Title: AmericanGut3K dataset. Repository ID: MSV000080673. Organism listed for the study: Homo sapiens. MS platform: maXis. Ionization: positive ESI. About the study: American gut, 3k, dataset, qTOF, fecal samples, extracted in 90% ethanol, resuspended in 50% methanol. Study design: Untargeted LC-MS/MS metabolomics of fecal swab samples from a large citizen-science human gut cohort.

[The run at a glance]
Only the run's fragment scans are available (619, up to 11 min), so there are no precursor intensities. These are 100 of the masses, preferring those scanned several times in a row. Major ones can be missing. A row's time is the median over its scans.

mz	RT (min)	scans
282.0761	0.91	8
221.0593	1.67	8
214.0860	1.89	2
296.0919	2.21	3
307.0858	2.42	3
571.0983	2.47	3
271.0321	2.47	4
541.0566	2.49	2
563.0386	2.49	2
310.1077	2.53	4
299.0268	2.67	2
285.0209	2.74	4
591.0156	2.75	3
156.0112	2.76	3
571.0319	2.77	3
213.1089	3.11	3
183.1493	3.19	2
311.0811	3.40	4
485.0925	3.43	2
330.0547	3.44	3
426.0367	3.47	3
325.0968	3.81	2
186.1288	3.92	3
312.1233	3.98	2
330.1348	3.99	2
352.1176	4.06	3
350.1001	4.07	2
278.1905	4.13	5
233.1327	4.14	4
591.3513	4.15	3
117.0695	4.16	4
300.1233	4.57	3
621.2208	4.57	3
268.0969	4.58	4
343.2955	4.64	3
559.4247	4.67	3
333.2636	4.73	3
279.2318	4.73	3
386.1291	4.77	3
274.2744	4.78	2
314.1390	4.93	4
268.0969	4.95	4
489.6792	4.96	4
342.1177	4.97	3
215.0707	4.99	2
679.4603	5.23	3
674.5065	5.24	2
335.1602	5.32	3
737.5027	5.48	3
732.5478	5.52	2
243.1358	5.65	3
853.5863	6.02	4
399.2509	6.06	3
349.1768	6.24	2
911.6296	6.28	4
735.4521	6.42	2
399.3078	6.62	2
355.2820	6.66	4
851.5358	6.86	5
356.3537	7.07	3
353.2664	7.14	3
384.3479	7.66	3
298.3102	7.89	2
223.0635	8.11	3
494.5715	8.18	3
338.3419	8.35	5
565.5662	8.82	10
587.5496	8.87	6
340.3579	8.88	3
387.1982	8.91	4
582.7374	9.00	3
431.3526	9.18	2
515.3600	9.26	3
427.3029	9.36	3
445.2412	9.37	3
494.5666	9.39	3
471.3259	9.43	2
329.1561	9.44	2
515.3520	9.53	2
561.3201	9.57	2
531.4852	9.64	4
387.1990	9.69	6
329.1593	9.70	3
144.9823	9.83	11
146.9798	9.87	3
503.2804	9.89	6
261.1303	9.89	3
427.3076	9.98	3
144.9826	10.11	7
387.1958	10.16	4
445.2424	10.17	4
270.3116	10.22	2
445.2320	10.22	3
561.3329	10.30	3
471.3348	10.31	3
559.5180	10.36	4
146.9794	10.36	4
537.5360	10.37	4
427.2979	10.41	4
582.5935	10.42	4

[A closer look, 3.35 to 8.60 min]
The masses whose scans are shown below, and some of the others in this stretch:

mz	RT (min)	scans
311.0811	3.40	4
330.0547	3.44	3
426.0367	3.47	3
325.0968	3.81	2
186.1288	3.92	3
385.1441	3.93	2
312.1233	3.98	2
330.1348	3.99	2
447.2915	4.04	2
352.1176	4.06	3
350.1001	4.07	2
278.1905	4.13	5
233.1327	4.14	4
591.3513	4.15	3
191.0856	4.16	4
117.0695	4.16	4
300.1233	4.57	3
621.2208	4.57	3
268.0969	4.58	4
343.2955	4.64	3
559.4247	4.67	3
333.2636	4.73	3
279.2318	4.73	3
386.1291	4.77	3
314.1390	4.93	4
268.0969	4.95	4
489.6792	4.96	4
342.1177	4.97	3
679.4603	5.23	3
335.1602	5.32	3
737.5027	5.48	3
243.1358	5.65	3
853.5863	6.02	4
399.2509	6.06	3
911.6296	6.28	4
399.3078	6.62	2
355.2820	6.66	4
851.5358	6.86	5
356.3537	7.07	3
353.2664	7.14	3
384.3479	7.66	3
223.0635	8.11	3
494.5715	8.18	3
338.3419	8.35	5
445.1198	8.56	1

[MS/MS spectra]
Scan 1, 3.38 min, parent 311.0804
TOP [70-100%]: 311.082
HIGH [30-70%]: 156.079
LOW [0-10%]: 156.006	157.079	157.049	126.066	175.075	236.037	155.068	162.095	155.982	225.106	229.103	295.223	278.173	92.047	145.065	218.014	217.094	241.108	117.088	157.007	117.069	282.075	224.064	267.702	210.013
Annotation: Tentatively Sulfadimethoxine, COc1cc(NS(=O)(=O)c2ccc(N)cc2)nc(OC)n1 (C12H14N4O4S, [M+H]+). Class: Benzene and substituted derivatives.
Peak formulas, by exact mass: m/z 117.069 C9H9+; m/z 126.066 C5H8N3O+; m/z 145.065 C10H9O+; m/z 155.068 C6H9N3O2+•; m/z 157.049 C7H9O4+; m/z 236.037 C11H10NO3S+; m/z 311.082 C12H15N4O4S+ precursor
Structure candidates for C12H14N4O4S [M+H]+, most likely first: Sulfadimethoxine, COc1cc(NS(=O)(=O)c2ccc(N)cc2)nc(OC)n1 0.56; Sulfadoxine, COc1ncnc(NS(=O)(=O)c2ccc(N)cc2)c1OC 0.20; sulphamoprine, COc1cc(OC)nc(NS(=O)(=O)c2ccc(N)cc2)n1 0.05; not listed 0.19

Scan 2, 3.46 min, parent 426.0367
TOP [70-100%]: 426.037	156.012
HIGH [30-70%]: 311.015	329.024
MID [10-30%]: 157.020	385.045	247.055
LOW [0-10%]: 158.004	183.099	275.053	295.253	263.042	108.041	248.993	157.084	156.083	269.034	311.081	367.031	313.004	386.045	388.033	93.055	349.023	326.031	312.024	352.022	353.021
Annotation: Likely formula C15H15N5O4S3 ([M+H]+, ion C15H16N5O4S3+). This scan alone may not settle the call.
Peak formulas, by exact mass: m/z 93.055 C3H9O3+; m/z 156.012 C6H6NO2S+; m/z 248.993 C6H9N4OS3+; m/z 263.042 C11H11N4S2+; m/z 269.034 C9H9N4O4S+; m/z 311.015 C12H11N2O4S2+; m/z 313.004 C10H9N4O4S2+; m/z 329.024 C10H11N5O4S2+•; m/z 349.023 C14H13N4OS3+; m/z 352.022 C14H14N3O2S3+; m/z 426.037 C15H16N5O4S3+ precursor
Structure candidates for C15H15N5O4S3 [M+H]+, most likely first: Cc1nnc(NS(=O)(=O)c2ccc(NS(=O)(=O)c3ccc(N)cc3)cc2)s1 (in silico) 0.14; not listed 0.86

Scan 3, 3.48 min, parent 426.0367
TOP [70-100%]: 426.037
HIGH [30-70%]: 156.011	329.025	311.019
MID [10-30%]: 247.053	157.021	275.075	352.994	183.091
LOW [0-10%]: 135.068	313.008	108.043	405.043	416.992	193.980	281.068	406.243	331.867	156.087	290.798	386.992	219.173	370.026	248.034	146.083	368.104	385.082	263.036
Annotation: Likely formula C15H15N5O4S3 ([M+H]+, ion C15H16N5O4S3+). This scan alone may not settle the call.
Peak formulas, by exact mass: m/z 135.068 C8H9NO+•; m/z 156.011 C6H6NO2S+; m/z 156.087 C5H10N5O+; m/z 247.053 C12H11N2O2S+; m/z 329.025 C10H11N5O4S2+•; m/z 426.037 C15H16N5O4S3+ precursor
Structure candidates for C15H15N5O4S3 [M+H]+, most likely first: Cc1nnc(NS(=O)(=O)c2ccc(NS(=O)(=O)c3ccc(N)cc3)cc2)s1 (in silico) 0.16; not listed 0.84

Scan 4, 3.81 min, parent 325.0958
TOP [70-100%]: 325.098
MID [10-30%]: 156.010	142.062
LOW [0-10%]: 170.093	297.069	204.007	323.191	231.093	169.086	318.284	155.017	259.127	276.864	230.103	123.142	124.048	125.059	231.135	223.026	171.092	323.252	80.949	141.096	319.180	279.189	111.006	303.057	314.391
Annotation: Likely formula C13H16N4O4S ([M+H]+, ion C13H17N4O4S+).

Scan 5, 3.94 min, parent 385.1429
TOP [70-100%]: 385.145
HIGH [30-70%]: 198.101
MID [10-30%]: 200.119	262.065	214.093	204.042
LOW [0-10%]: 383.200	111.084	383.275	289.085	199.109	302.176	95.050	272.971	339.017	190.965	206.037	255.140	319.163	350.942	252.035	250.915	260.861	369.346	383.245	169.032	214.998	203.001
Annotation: Ion formula probably C18H21N6O2S+. This scan alone may not settle the call.

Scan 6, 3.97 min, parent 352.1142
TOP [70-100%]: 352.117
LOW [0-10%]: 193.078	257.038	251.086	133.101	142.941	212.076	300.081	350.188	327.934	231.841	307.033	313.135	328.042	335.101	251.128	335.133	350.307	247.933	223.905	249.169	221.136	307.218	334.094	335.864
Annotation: Ion formula probably C18H19NNaO5+. Another ion of the same compound would help confirm this.

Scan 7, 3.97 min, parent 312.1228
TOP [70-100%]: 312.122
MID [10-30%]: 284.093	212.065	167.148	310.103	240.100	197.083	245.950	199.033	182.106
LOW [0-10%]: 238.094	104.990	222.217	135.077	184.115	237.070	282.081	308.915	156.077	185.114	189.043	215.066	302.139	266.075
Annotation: Ion formula probably C18H18NO4+.

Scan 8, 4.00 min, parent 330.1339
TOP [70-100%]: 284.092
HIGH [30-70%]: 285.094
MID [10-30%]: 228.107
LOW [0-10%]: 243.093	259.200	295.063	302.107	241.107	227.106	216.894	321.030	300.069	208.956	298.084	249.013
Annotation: Likely formula C18H19NO5 ([M+H]+, ion C18H20NO5+). This scan alone may not settle the call.
Peak formulas, by exact mass: m/z 227.106 C15H15O2+; m/z 241.107 C12H17O5+; m/z 284.092 C16H14NO4+

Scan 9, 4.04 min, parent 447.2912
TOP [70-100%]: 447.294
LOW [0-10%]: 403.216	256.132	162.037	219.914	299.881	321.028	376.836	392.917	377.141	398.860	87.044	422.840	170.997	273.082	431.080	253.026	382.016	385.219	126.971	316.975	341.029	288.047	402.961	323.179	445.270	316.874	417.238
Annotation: Ion formula probably C21H44NaO8+. Another ion of the same compound would help confirm this.

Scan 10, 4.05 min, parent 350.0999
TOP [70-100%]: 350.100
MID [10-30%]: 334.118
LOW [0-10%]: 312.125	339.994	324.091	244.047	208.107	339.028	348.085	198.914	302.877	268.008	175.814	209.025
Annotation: Ion formula probably C18H17NNaO5+. This scan alone may not settle the call.

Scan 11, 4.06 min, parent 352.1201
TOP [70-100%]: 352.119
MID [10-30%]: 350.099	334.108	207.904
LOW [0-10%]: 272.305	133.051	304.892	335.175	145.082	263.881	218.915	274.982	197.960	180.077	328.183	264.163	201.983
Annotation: Appears at about the same time as scan 8, and the two masses fit one molecule, C18H19NO5, as [M+H]+ there and [M+Na]+ here. Going by this scan only: Ion formula probably C20H18NO5+. This scan alone may not settle the call.

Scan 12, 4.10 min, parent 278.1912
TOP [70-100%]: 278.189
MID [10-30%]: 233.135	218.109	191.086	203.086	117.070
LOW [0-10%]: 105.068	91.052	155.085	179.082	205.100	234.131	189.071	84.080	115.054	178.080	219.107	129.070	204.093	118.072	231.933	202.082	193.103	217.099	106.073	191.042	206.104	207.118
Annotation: Composition C20H24N+; not identified further. This scan alone may not settle the call.

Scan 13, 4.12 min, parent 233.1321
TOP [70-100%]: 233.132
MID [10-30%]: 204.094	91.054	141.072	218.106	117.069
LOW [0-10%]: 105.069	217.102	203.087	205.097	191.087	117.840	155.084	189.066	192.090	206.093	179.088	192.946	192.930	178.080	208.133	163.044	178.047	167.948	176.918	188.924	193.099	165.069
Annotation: Ion formula probably C18H17+.

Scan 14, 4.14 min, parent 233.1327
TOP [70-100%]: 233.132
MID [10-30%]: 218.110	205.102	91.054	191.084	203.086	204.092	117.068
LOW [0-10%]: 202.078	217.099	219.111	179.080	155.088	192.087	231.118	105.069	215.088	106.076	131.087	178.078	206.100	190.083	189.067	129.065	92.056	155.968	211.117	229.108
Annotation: Composition C18H17+; not identified further. This scan alone may not settle the call.

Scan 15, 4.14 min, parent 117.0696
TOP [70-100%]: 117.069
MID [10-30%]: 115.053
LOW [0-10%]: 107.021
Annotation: Composition C9H9+; not identified further. This scan alone may not settle the call.

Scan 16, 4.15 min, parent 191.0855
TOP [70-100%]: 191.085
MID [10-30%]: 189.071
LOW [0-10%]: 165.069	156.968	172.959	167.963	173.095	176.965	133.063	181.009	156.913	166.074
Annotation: Ion formula probably C15H11+.

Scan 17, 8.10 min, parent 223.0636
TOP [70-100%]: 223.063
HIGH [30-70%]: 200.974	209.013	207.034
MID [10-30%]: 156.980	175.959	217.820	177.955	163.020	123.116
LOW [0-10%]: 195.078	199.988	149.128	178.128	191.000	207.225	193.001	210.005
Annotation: Ion formula probably C9H19S3+. This scan alone may not settle the call. Some main peaks are unassigned, so the spectrum may be mixed.

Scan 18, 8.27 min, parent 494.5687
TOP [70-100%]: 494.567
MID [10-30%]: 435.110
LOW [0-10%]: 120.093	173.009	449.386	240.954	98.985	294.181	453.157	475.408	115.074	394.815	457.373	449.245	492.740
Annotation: Ion formula probably C34H72N+. This scan alone may not settle the call.

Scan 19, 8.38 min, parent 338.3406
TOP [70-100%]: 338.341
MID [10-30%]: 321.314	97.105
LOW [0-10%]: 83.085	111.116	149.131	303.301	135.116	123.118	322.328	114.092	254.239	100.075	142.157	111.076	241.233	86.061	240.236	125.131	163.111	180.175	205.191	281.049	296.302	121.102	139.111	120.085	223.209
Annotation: Probably FA 22:1 amide, C22H43NO, as [M+H]+.

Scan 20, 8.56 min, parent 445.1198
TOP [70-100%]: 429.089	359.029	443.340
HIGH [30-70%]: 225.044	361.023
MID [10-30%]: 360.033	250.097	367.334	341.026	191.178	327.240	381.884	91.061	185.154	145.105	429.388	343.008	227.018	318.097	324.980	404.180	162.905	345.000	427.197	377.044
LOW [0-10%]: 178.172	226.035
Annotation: Ion formula probably C20H26KN2O5S+. This scan alone may not settle the call.

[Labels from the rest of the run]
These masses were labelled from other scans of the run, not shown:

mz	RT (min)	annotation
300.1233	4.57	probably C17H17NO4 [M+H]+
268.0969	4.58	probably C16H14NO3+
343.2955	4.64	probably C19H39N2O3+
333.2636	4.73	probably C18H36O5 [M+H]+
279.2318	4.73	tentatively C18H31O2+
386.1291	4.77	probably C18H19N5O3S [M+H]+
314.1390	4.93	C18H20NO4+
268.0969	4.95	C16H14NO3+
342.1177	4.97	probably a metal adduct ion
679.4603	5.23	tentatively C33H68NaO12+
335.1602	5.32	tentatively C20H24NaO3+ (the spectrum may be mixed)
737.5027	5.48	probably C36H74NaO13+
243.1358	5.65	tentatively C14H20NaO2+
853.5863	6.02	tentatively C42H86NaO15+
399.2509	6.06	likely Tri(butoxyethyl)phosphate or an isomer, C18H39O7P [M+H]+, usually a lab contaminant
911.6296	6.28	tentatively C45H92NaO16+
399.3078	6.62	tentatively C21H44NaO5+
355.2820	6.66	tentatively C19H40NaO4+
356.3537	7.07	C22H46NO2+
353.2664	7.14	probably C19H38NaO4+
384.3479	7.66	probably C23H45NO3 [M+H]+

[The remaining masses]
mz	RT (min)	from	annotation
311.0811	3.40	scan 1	tentatively Sulfadimethoxine, C12H14N4O4S [M+H]+, often an added standard
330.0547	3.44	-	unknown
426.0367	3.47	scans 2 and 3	probably C15H15N5O4S3 [M+H]+
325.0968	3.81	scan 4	probably C13H16N4O4S [M+H]+
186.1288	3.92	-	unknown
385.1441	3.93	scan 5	tentatively C18H21N6O2S+
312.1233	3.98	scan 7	tentatively C18H18NO4+
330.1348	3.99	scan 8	probably C18H19NO5 [M+H]+
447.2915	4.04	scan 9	tentatively C21H44NaO8+
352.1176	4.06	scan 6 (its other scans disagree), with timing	probably [M+Na]+ of the molecule that gives 330.1348 (C18H19NO5)
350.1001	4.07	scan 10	tentatively C18H17NNaO5+
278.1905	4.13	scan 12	probably C20H24N+
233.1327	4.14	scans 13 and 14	tentatively C18H17+
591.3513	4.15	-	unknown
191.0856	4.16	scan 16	tentatively C15H11+
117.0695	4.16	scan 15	probably C9H9+
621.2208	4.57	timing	probably [2M+Na]+ of the molecule that gives 300.1233 (C17H17NO4)
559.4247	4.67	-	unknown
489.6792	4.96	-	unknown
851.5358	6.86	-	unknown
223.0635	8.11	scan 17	tentatively C9H19S3+ (the spectrum may be mixed)
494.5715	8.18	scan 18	tentatively C34H72N+
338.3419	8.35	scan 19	likely FA 22:1 amide, C22H43NO [M+H]+, usually a lab contaminant
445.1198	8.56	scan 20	tentatively C20H26KN2O5S+

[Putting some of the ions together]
- At 3.99 min, 2 masses probably come from one molecule, C18H19NO5: 330.1348 [M+H]+ and 352.1176 [M+Na]+.
- At 4.57 min, 2 masses probably come from one molecule, C17H17NO4: 300.1233 [M+H]+ and 621.2208 [2M+Na]+.